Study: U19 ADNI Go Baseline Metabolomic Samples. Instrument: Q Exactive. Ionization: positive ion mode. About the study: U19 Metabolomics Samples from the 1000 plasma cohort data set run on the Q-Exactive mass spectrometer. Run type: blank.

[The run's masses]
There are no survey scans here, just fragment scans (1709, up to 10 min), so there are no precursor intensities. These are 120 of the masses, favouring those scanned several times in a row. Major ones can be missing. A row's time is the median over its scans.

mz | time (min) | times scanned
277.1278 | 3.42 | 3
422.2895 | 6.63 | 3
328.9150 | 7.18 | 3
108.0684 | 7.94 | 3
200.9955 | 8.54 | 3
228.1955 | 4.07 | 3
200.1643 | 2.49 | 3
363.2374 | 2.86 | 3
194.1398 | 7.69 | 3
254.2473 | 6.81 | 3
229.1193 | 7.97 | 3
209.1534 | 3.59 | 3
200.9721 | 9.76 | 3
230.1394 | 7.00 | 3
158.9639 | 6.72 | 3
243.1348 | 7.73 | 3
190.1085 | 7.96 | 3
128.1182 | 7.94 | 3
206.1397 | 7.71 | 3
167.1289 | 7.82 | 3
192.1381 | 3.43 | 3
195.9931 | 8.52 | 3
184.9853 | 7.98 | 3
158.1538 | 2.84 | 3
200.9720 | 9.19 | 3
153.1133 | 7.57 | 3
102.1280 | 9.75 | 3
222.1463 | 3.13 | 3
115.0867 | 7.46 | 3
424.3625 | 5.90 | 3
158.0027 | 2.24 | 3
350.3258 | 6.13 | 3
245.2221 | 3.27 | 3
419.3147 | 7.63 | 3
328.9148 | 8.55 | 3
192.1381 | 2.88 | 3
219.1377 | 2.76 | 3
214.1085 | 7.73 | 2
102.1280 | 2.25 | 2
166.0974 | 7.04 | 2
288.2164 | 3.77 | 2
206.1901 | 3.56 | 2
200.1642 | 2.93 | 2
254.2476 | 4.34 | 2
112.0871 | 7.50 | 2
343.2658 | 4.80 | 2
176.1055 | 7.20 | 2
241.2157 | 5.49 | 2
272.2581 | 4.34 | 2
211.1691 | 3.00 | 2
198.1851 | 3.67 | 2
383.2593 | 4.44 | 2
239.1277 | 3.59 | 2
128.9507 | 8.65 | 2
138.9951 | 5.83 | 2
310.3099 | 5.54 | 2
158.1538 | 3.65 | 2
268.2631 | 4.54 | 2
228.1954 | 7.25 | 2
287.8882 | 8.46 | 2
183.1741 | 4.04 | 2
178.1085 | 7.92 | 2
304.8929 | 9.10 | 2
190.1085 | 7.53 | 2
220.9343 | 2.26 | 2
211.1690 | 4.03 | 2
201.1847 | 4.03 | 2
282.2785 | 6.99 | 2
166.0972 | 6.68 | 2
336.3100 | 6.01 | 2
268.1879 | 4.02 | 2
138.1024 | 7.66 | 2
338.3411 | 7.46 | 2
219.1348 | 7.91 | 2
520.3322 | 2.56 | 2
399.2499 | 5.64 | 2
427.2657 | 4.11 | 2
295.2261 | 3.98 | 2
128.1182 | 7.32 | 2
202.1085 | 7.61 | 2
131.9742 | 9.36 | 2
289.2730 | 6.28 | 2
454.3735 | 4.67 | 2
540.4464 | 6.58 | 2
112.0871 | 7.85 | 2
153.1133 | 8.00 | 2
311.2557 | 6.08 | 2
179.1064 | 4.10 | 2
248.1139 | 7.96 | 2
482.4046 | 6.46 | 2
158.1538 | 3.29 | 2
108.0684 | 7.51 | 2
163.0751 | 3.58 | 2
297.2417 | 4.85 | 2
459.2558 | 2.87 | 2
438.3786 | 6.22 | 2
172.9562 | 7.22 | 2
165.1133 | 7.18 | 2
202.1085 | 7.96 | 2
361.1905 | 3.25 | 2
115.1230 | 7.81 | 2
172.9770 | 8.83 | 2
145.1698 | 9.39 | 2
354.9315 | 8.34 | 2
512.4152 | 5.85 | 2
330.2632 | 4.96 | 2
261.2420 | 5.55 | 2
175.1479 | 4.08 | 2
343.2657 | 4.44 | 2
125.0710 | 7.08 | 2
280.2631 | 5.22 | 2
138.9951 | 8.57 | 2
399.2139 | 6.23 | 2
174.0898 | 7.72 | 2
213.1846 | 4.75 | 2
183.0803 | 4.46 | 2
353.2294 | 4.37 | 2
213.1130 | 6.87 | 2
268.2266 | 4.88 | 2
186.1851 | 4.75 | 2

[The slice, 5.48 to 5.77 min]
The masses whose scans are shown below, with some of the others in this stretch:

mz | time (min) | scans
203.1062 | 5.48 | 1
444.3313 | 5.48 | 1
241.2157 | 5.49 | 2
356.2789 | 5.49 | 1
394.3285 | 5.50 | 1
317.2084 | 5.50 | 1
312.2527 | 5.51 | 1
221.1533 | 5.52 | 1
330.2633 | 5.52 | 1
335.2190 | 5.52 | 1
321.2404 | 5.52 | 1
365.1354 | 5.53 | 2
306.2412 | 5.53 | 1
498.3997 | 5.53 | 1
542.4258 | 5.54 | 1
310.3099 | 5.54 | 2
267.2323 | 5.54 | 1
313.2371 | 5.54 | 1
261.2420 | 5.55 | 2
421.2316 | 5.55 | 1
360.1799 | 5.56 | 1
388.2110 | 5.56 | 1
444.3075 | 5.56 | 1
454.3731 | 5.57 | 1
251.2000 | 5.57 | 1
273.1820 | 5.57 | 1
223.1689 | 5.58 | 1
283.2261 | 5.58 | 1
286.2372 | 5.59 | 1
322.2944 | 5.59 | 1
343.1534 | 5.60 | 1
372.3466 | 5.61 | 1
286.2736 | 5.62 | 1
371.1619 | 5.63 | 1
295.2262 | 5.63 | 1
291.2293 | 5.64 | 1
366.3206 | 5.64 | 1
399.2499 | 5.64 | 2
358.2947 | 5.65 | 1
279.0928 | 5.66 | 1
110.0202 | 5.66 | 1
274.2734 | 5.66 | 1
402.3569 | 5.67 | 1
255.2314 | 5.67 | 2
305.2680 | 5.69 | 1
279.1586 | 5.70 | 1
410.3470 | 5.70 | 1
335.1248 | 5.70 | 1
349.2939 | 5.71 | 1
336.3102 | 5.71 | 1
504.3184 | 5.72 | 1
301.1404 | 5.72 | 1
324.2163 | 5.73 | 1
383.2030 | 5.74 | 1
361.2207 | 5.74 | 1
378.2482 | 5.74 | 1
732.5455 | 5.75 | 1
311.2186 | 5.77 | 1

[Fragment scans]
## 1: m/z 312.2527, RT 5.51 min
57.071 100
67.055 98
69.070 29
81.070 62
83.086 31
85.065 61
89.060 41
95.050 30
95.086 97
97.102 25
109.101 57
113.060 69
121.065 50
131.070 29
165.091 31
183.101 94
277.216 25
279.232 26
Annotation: C18H34NO3+; most likely C18H30O3 as [M+NH4]+. No structure assigned. Estimated probability 0.85.
Peaks: 277.216 C18H29O2+ loss of H2O + NH3 | 183.101 C10H15O3+ | 165.091 C10H13O2+ | 131.070 C6H11O3+ | 121.065 C8H9O+ | 113.060 C6H9O2+ | 109.101 C8H13+ | 97.102 C7H13+ | 95.086 C7H11+ | 95.050 C6H7O+ | 85.065 C5H9O+ | 83.086 C6H11+ | 81.070 C6H9+ | 69.070 C5H9+ | 67.055 C5H7+ | 57.071 C4H9+

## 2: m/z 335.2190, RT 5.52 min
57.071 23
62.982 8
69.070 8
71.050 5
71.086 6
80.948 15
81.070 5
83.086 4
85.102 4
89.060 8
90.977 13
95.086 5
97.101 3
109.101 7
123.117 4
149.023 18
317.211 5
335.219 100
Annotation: Ion formula probably C18H32NaO4+. Estimated probability 0.58.
Peaks: 335.219 precursor | 123.117 C9H15+ | 109.101 C8H13+ | 97.101 C7H13+ | 95.086 C7H11+ | 85.102 C6H13+ | 83.086 C6H11+ | 81.070 C6H9+ | 71.086 C5H11+ | 71.050 C4H7O+ | 69.070 C5H9+ | 57.071 C4H9+

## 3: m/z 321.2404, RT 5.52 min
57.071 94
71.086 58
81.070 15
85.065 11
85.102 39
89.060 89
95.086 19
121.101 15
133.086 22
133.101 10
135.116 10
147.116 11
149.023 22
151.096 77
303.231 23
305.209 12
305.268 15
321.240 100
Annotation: Ion formula probably C18H34NaO3+. The call may need more than this one scan. Estimated probability 0.50.
Peaks: 321.240 precursor | 305.209 C17H30NaO3+ loss of CH4 | 147.116 C11H15+ | 135.116 C10H15+ | 133.101 C10H13+ | 121.101 C9H13+ | 95.086 C7H11+ | 85.102 C6H13+ | 85.065 C5H9O+ | 81.070 C6H9+ | 71.086 C5H11+ | 57.071 C4H9+

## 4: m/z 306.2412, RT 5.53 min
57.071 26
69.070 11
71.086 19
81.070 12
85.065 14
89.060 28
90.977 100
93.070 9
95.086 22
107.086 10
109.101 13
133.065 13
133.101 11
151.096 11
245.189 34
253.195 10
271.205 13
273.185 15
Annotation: Mass differences fit H2O + NH3 to 271.205. Small ions: 133.101 C10H13+, 133.065 C9H9O+, 109.101 C8H13+, 107.086 C8H11+, 95.086 C7H11+, 93.070 C7H9+, 89.060 C4H9O2+, 85.065 C5H9O+, 81.070 C6H9+, 71.086 C5H11+, 69.070 C5H9+. Commonly read as 89.060 (polyethylene glycol unit), though other structures fit.

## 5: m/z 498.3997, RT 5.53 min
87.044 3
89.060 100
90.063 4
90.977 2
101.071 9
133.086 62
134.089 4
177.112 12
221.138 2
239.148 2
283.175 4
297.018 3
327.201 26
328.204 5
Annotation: [M+NH4]+ of C25H52O8; a weak lead is CCCCCCCCCCCOCCOCCOCCOCCOCCOCCOCCO or something close to it. Estimated probability 0.53. Class: Organooxygen compounds.
Peaks: 177.112 C8H17O4+ | 133.086 C6H13O3+ | 89.060 C4H9O2+

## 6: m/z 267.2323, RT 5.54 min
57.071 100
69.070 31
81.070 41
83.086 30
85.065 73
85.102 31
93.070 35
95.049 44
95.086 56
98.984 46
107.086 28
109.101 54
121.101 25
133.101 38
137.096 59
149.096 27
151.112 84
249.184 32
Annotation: Small ions: 151.112 C10H15O+, 137.096 C9H13O+, 121.101 C9H13+, 109.101 C8H13+, 107.086 C8H11+, 95.086 C7H11+, 95.049 C6H7O+, 93.070 C7H9+, 85.102 C6H13+, 85.065 C5H9O+, 83.086 C6H11+, 81.070 C6H9+, 69.070 C5H9+.

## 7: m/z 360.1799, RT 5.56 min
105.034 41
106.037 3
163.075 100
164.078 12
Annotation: Tentatively Di(propylene glycol) dibenzoate, CC(COCC(C)OC(=O)c1ccccc1)OC(=O)c1ccccc1 (C20H22O5, [M+NH4]+). Estimated probability 0.63. Class: Benzene and substituted derivatives.
Peaks: 163.075 C10H11O2+ | 105.034 C7H5O+
Possible structures for C20H22O5 [M+NH4]+ (probability): Di(propylene glycol) dibenzoate, CC(COCC(C)OC(=O)c1ccccc1)OC(=O)c1ccccc1: 0.63 | 2-(2-benzoyloxypropoxy)propyl benzoate, CC(COC(=O)c1ccccc1)OCC(C)OC(=O)c1ccccc1: 0.14 | 2-(1-benzoyloxypropan-2-yloxy)propyl benzoate, CC(COC(=O)c1ccccc1)OC(C)COC(=O)c1ccccc1: 0.06 | 3-(3-benzoyloxypropoxy)propyl benzoate, O=C(OCCCOCCCOC(=O)c1ccccc1)c1ccccc1: 0.04 | none of these: 0.13

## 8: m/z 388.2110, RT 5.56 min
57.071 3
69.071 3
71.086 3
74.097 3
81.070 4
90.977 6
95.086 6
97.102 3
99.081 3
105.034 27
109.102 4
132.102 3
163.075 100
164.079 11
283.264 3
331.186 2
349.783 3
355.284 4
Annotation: Ion formula probably C22H30NO5+. Estimated probability 0.90.
Peaks: 163.075 C10H11O2+ | 109.102 C8H13+ | 105.034 C7H5O+ | 95.086 C7H11+

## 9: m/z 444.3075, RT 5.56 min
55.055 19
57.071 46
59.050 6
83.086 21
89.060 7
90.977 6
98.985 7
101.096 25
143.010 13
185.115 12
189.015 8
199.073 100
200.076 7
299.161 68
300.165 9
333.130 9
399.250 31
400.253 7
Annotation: C20H47NO7P+; most likely C20H43O7P as [M+NH4]+. No structure assigned. Estimated probability 0.85.
Peaks: 399.250 C18H40O7P+ loss of C2H7N | 299.161 C12H28O6P+ | 199.073 C6H16O5P+ | 189.015 C3H10O7P+ | 143.010 C2H8O5P+ | 101.096 C6H13O+ | 98.985 H4O4P+ | 89.060 C4H9O2+ | 83.086 C6H11+ | 59.050 C3H7O+ | 57.071 C4H9+ | 55.055 C4H7+

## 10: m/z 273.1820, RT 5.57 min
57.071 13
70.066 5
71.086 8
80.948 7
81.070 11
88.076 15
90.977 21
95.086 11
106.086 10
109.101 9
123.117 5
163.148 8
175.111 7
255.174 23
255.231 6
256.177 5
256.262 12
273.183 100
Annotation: Small ions: 163.148 C12H19+, 123.117 C9H15+, 109.101 C8H13+, 106.086 C4H12NO2+, 95.086 C7H11+, 88.076 C4H10NO+, 81.070 C6H9+, 71.086 C5H11+, 70.066 C4H8N+. Commonly read as 70.066 (proline immonium), though other structures fit.

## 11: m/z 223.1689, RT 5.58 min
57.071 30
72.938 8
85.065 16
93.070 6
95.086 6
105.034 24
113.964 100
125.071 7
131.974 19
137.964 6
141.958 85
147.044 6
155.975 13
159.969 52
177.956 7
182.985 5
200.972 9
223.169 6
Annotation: C14H23O2+; most likely C14H22O2 as [M+H]+. No structure assigned. Some main peaks are unassigned, so the spectrum may be mixed.

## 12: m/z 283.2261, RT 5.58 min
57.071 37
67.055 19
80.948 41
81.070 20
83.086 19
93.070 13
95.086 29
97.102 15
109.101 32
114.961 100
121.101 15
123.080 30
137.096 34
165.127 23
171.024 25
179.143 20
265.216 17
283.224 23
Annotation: Ion formula C17H31O3+; adduct and structure open. Another ion of the same compound would help confirm this. Estimated probability 0.96.
Peaks: 283.224 precursor | 265.216 C17H29O2+ loss of H2O | 179.143 C12H19O+ | 165.127 C11H17O+ | 137.096 C9H13O+ | 123.080 C8H11O+ | 121.101 C9H13+ | 109.101 C8H13+ | 97.102 C7H13+ | 95.086 C7H11+ | 93.070 C7H9+ | 83.086 C6H11+ | 81.070 C6H9+ | 67.055 C5H7+ | 57.071 C4H9+

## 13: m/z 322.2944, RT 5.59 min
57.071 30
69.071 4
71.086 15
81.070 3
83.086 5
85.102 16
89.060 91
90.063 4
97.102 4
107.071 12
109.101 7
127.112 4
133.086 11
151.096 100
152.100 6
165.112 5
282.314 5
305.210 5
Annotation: Likely 2-[2-(2-undecoxyethoxy)ethoxy]ethanol, CCCCCCCCCCCOCCOCCOCCO or a close isomer (C17H36O4, [M+NH4]+). Estimated probability 0.70. Class: Organooxygen compounds.
Peaks: 165.112 C7H17O4+ | 151.096 C6H15O4+ | 127.112 C8H15O+ | 109.101 C8H13+ | 107.071 C4H11O3+ | 85.102 C6H13+ | 83.086 C6H11+ | 71.086 C5H11+ | 69.071 C5H9+ | 57.071 C4H9+

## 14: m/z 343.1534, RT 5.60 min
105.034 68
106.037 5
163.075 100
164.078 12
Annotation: Elutes with scan 7, and the two masses fit one molecule, C20H22O5, as [M+NH4]+ there and [M+H]+ here. Tentatively Di(propylene glycol) dibenzoate, CC(COCC(C)OC(=O)c1ccccc1)OC(=O)c1ccccc1 (C20H22O5, [M+H]+). Estimated probability 0.61. Class: Benzene and substituted derivatives.
Peaks: 163.075 C10H11O2+ | 105.034 C7H5O+
Possible structures for C20H22O5 [M+H]+ (probability): Di(propylene glycol) dibenzoate, CC(COCC(C)OC(=O)c1ccccc1)OC(=O)c1ccccc1: 0.61 | 2-(2-benzoyloxypropoxy)propyl benzoate, CC(COC(=O)c1ccccc1)OCC(C)OC(=O)c1ccccc1: 0.11 | 3-(3-benzoyloxypropoxy)propyl benzoate, O=C(OCCCOCCCOC(=O)c1ccccc1)c1ccccc1: 0.10 | 2-(1-benzoyloxypropan-2-yloxy)propyl benzoate, CC(COC(=O)c1ccccc1)OC(C)COC(=O)c1ccccc1: 0.09 | none of these: 0.09

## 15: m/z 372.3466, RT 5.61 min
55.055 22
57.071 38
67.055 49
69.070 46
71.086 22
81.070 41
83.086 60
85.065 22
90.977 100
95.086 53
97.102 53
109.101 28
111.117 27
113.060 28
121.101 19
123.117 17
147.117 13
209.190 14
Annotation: Ion formula C22H46NO3+; adduct and structure open. Estimated probability 0.99.
Peaks: 147.117 C11H15+ | 123.117 C9H15+ | 121.101 C9H13+ | 113.060 C6H9O2+ | 111.117 C8H15+ | 109.101 C8H13+ | 97.102 C7H13+ | 95.086 C7H11+ | 85.065 C5H9O+ | 83.086 C6H11+ | 81.070 C6H9+ | 71.086 C5H11+ | 69.070 C5H9+ | 67.055 C5H7+ | 57.071 C4H9+ | 55.055 C4H7+

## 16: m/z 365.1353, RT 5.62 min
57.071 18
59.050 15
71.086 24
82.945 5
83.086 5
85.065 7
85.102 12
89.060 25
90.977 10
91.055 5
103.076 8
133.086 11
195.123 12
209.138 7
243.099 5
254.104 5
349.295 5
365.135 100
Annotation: Elutes with scan 7, and together they fit one molecule, C20H22O5, as [M+NH4]+ there and [M+Na]+ here. So this ion is probably C20H22NaO5+.
Peaks: 365.135 precursor | 243.099 C13H16NaO3+ | 103.076 C5H11O2+ | 91.055 C7H7+ | 85.102 C6H13+ | 85.065 C5H9O+ | 83.086 C6H11+ | 71.086 C5H11+ | 59.050 C3H7O+ | 57.071 C4H9+

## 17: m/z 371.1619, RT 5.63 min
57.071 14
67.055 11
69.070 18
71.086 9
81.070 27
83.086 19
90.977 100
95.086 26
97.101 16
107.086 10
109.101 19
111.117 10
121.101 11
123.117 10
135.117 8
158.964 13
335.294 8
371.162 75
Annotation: Small ions: 135.117 C10H15+, 123.117 C9H15+, 121.101 C9H13+, 111.117 C8H15+, 109.101 C8H13+, 107.086 C8H11+, 97.101 C7H13+, 95.086 C7H11+, 83.086 C6H11+, 81.070 C6H9+, 69.070 C5H9+.

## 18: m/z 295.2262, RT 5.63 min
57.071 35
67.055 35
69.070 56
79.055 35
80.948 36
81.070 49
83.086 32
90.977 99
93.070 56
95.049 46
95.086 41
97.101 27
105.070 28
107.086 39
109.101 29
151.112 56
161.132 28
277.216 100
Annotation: C18H31O3+; most likely C18H30O3 as [M+H]+. No structure assigned. Estimated probability 0.82.
Peaks: 277.216 C18H29O2+ loss of H2O | 161.132 C12H17+ | 151.112 C10H15O+ | 109.101 C8H13+ | 107.086 C8H11+ | 105.070 C8H9+ | 97.101 C7H13+ | 95.086 C7H11+ | 95.049 C6H7O+ | 93.070 C7H9+ | 83.086 C6H11+ | 81.070 C6H9+ | 79.055 C6H7+ | 69.070 C5H9+ | 67.055 C5H7+ | 57.071 C4H9+

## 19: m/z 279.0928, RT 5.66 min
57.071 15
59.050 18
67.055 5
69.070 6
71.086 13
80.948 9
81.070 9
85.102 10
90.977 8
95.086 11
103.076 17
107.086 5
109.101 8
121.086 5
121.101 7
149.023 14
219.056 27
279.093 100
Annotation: Ion formula probably C18H16OP+. A better scan would help confirm this.

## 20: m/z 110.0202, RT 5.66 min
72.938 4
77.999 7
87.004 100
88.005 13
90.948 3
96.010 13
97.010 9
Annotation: Reads as inorganic or metal-containing ion. A better scan would help confirm this. Estimated probability 0.89.

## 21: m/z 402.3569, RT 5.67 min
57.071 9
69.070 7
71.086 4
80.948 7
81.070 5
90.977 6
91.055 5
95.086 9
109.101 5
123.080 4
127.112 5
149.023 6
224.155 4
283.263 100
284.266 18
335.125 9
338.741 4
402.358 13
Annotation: Ion formula probably C23H48NO4+. Estimated probability 0.76.
Peaks: 402.358 precursor | 283.263 C18H35O2+ | 127.112 C8H15O+ | 109.101 C8H13+ | 95.086 C7H11+ | 91.055 C7H7+ | 81.070 C6H9+ | 71.086 C5H11+ | 69.070 C5H9+ | 57.071 C4H9+

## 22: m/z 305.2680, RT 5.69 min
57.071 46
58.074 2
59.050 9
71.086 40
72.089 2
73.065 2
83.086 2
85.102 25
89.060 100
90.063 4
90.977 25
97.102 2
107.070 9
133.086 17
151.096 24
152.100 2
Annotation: [M+H]+ of C17H36O4; a weak lead is 2-[2-(2-undecoxyethoxy)ethoxy]ethanol, CCCCCCCCCCCOCCOCCOCCO or something close to it. Estimated probability 0.70. Class: Organooxygen compounds.
Peaks: 151.096 C6H15O4+ | 107.070 C4H11O3+ | 85.102 C6H13+ | 71.086 C5H11+ | 59.050 C3H7O+ | 57.071 C4H9+

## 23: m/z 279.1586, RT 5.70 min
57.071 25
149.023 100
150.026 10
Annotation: [M+H]+ of C16H22O4; a weak lead is Dibutyl phthalate, CCCCOC(=O)c1ccccc1C(=O)OCCCC or something close to it. Estimated probability 0.55. Class: Benzene and substituted derivatives.
Peaks: 149.023 C8H5O3+ | 57.071 C4H9+

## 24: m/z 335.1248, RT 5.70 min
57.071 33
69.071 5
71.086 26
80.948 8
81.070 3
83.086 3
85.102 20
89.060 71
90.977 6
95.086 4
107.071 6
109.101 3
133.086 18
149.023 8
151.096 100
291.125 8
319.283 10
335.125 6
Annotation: Ion formula C19H20NaO4+; adduct and structure open. Another ion of the same compound would help confirm this. Estimated probability 0.96.
Peaks: 335.125 precursor | 149.023 C8H5O3+ | 107.071 C4H11O3+ | 85.102 C6H13+ | 71.086 C5H11+ | 69.071 C5H9+ | 57.071 C4H9+

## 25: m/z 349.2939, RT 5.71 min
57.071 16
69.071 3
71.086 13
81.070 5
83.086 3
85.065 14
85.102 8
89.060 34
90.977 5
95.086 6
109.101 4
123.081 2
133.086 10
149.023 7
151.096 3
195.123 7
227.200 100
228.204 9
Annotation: Ion formula probably C19H41O5+. Some main peaks are unassigned, so the spectrum may be mixed.

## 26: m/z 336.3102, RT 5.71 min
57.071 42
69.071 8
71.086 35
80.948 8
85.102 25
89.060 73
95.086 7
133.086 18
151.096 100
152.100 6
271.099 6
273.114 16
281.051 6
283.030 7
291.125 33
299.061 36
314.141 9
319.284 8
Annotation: Likely Triethylene Glycol Monododecyl Ether, CCCCCCCCCCCCOCCOCCOCCO or a close isomer (C18H38O4, [M+NH4]+). Estimated probability 0.75. Class: Organooxygen compounds.
Peaks: 319.284 C18H39O4+ loss of NH3 | 151.096 C6H15O4+ | 95.086 C7H11+ | 85.102 C6H13+ | 71.086 C5H11+ | 69.071 C5H9+ | 57.071 C4H9+

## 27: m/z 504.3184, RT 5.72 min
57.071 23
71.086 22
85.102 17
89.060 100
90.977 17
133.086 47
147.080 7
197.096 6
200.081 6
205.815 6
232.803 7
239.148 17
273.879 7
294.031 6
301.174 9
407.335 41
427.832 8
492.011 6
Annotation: [M+NH4]+ of C22H46O9S; a weak lead is C12-alkyl-5-ethoxy-sulfate, CCCCCCCCCCCCOCCOCCOCCOCCOCCOS(=O)(=O)O or something close to it. A better scan would help confirm this. Estimated probability 0.60.
Peaks: 239.148 C10H23O6+ | 197.096 C14H13O+ | 147.080 C10H11O+ | 133.086 C6H13O3+ | 89.060 C4H9O2+ | 85.102 C6H13+ | 71.086 C5H11+ | 57.071 C4H9+

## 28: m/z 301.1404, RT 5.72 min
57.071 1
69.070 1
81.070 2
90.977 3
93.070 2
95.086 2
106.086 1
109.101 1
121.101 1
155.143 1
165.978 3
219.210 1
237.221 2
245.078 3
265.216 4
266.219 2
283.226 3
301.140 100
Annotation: Appears at about the same time as scan 23, and together they fit one molecule, C16H22O4, as [M+H]+ there and [M+Na]+ here. The ion is then C16H22NaO4+.
Peaks: 301.140 precursor | 245.078 C12H14NaO4+ loss of C4H8 | 155.143 C10H19O+ | 121.101 C9H13+ | 109.101 C8H13+ | 95.086 C7H11+ | 93.070 C7H9+ | 81.070 C6H9+ | 69.070 C5H9+ | 57.071 C4H9+

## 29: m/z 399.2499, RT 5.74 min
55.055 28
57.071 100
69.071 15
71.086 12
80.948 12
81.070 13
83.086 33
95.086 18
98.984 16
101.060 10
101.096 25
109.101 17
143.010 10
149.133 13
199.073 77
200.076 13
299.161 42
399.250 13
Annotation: Tentatively Tri(butoxyethyl)phosphate, CCCCOCCOP(=O)(OCCOCCCC)OCCOCCCC (C18H39O7P, [M+H]+). Estimated probability 0.67.
Peaks: 399.250 precursor | 299.161 C12H28O6P+ | 199.073 C6H16O5P+ | 149.133 C11H17+ | 143.010 C2H8O5P+ | 109.101 C8H13+ | 101.096 C6H13O+ | 101.060 C5H9O2+ | 98.984 H4O4P+ | 95.086 C7H11+ | 83.086 C6H11+ | 81.070 C6H9+ | 71.086 C5H11+ | 69.071 C5H9+ | 57.071 C4H9+ | 55.055 C4H7+
Possible structures for C18H39O7P [M+H]+ (probability): Tri(butoxyethyl)phosphate, CCCCOCCOP(=O)(OCCOCCCC)OCCOCCCC: 0.67 | tris[2-(2-methylpropoxy)ethyl] phosphate, CC(C)COCCOP(=O)(OCCOCC(C)C)OCCOCC(C)C: 0.03 | tris(2-butan-2-yloxyethyl) phosphate, CCC(C)OCCOP(=O)(OCCOC(C)CC)OCCOC(C)CC: 0.03 | none of these: 0.27

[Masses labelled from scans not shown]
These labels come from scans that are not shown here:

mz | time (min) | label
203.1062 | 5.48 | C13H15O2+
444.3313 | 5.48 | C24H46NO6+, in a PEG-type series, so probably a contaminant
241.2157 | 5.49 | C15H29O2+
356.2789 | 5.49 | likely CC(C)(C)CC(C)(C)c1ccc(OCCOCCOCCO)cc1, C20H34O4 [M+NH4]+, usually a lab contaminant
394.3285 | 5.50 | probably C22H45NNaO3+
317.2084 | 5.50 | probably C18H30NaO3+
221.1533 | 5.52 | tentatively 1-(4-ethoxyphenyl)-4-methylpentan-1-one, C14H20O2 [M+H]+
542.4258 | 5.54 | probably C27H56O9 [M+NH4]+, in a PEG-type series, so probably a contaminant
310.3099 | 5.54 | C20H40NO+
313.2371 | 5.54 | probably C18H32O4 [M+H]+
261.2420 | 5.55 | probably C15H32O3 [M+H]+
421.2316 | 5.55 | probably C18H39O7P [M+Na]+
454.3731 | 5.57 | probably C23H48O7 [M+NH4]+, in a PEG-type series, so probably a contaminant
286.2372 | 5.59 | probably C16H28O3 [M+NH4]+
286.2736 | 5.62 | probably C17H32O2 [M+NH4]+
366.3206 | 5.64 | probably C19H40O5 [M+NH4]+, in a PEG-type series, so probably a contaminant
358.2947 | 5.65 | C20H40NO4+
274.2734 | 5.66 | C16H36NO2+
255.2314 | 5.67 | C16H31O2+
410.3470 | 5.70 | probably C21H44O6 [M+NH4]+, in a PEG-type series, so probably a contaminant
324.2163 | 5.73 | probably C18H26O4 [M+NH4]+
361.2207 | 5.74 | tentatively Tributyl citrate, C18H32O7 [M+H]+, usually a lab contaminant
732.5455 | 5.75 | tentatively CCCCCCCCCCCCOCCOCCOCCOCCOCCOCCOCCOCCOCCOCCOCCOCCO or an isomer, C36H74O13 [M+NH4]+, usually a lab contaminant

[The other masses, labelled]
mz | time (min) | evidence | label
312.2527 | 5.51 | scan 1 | probably C18H30O3 [M+NH4]+, in a PEG-type series, so probably a contaminant
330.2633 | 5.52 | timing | probably [M+NH4]+ of the molecule that gives 313.2371 (C18H32O4)
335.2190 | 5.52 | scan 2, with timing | probably [M+Na]+ of the molecule that gives 313.2371 (C18H32O4)
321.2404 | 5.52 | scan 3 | tentatively C18H34NaO3+
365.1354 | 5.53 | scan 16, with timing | probably [M+Na]+ of the molecule that gives 343.1534 (tentatively Di(propylene glycol) dibenzoate), usually a lab contaminant
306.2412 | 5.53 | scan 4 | unknown
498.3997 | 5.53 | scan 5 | tentatively CCCCCCCCCCCOCCOCCOCCOCCOCCOCCOCCO or an isomer, C25H52O8 [M+NH4]+, usually a lab contaminant
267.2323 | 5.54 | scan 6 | unknown
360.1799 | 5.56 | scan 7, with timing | probably [M+NH4]+ of the molecule that gives 343.1534 (tentatively Di(propylene glycol) dibenzoate), usually a lab contaminant
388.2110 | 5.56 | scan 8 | tentatively C22H30NO5+
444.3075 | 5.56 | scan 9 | probably C20H43O7P [M+NH4]+
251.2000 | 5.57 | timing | probably [M+H-H2O]+ of the molecule that gives 286.2372 (C16H28O3)
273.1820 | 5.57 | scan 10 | unknown
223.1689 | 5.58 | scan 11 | probably C14H22O2 [M+H]+ (the spectrum may be mixed)
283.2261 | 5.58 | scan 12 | probably C17H31O3+
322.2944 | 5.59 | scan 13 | likely 2-[2-(2-undecoxyethoxy)ethoxy]ethanol or an isomer, C17H36O4 [M+NH4]+, usually a lab contaminant
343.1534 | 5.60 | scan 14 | tentatively Di(propylene glycol) dibenzoate, C20H22O5 [M+H]+, usually a lab contaminant
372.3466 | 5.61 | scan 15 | C22H46NO3+
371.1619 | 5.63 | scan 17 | unknown
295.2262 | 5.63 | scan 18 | probably C18H30O3 [M+H]+
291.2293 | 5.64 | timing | probably [M+Na]+ of the molecule that gives 286.2736 (C17H32O2)
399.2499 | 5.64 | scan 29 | tentatively Tri(butoxyethyl)phosphate, C18H39O7P [M+H]+, usually a lab contaminant
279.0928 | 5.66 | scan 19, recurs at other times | tentatively C18H16OP+ (perhaps background, or a peak's tail)
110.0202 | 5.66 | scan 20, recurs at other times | probably an inorganic or metal-containing ion (perhaps background, or a peak's tail)
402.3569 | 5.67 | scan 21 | tentatively C23H48NO4+
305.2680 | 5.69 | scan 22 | tentatively 2-[2-(2-undecoxyethoxy)ethoxy]ethanol or an isomer, C17H36O4 [M+H]+, usually a lab contaminant
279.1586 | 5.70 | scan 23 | tentatively Dibutyl phthalate or an isomer, C16H22O4 [M+H]+, usually a lab contaminant
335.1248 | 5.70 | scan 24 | probably C19H20NaO4+
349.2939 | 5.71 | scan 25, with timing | probably [M+H]+ of the molecule that gives 366.3206 (C19H40O5), in a PEG-type series, so probably a contaminant
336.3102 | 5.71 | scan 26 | likely Triethylene Glycol Monododecyl Ether or an isomer, C18H38O4 [M+NH4]+, usually a lab contaminant
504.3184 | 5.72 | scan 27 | tentatively C12-alkyl-5-ethoxy-sulfate or an isomer, C22H46O9S [M+NH4]+, usually a lab contaminant
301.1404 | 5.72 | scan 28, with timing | probably [M+Na]+ of the molecule that gives 279.1586 (tentatively Dibutyl phthalate or an isomer), usually a lab contaminant
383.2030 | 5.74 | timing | probably [M+Na]+ of the molecule that gives 361.2207 (tentatively Tributyl citrate), usually a lab contaminant
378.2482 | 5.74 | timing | probably [M+NH4]+ of the molecule that gives 361.2207 (tentatively Tributyl citrate), usually a lab contaminant
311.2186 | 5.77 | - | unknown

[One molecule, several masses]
- At 5.54 min, 3 masses probably come from one molecule, C18H32O4: 313.2371 [M+H]+, 335.2190 [M+Na]+ and 330.2633 [M+NH4]+.
- At 5.59 min, 2 masses probably come from one molecule, C16H28O3: 286.2372 [M+NH4]+ and 251.2000 [M+H-H2O]+.
- At 5.60 min, 3 masses probably come from one molecule, tentatively Di(propylene glycol) dibenzoate (C20H22O5), usually a lab contaminant: 343.1534 [M+H]+, 365.1354 [M+Na]+ and 360.1799 [M+NH4]+.
- At 5.62 min, 2 masses probably come from one molecule, C17H32O2: 286.2736 [M+NH4]+ and 291.2293 [M+Na]+.
- At 5.64 min, 2 masses probably come from one molecule, C19H40O5, in a PEG-type series, so probably a contaminant: 366.3206 [M+NH4]+ and 349.2939 [M+H]+.
- At 5.70 min, 2 masses probably come from one molecule, tentatively Dibutyl phthalate or an isomer (C16H22O4), usually a lab contaminant: 279.1586 [M+H]+ and 301.1404 [M+Na]+.
- At 5.74 min, 3 masses probably come from one molecule, tentatively Tributyl citrate (C18H32O7), usually a lab contaminant: 361.2207 [M+H]+, 383.2030 [M+Na]+ and 378.2482 [M+NH4]+.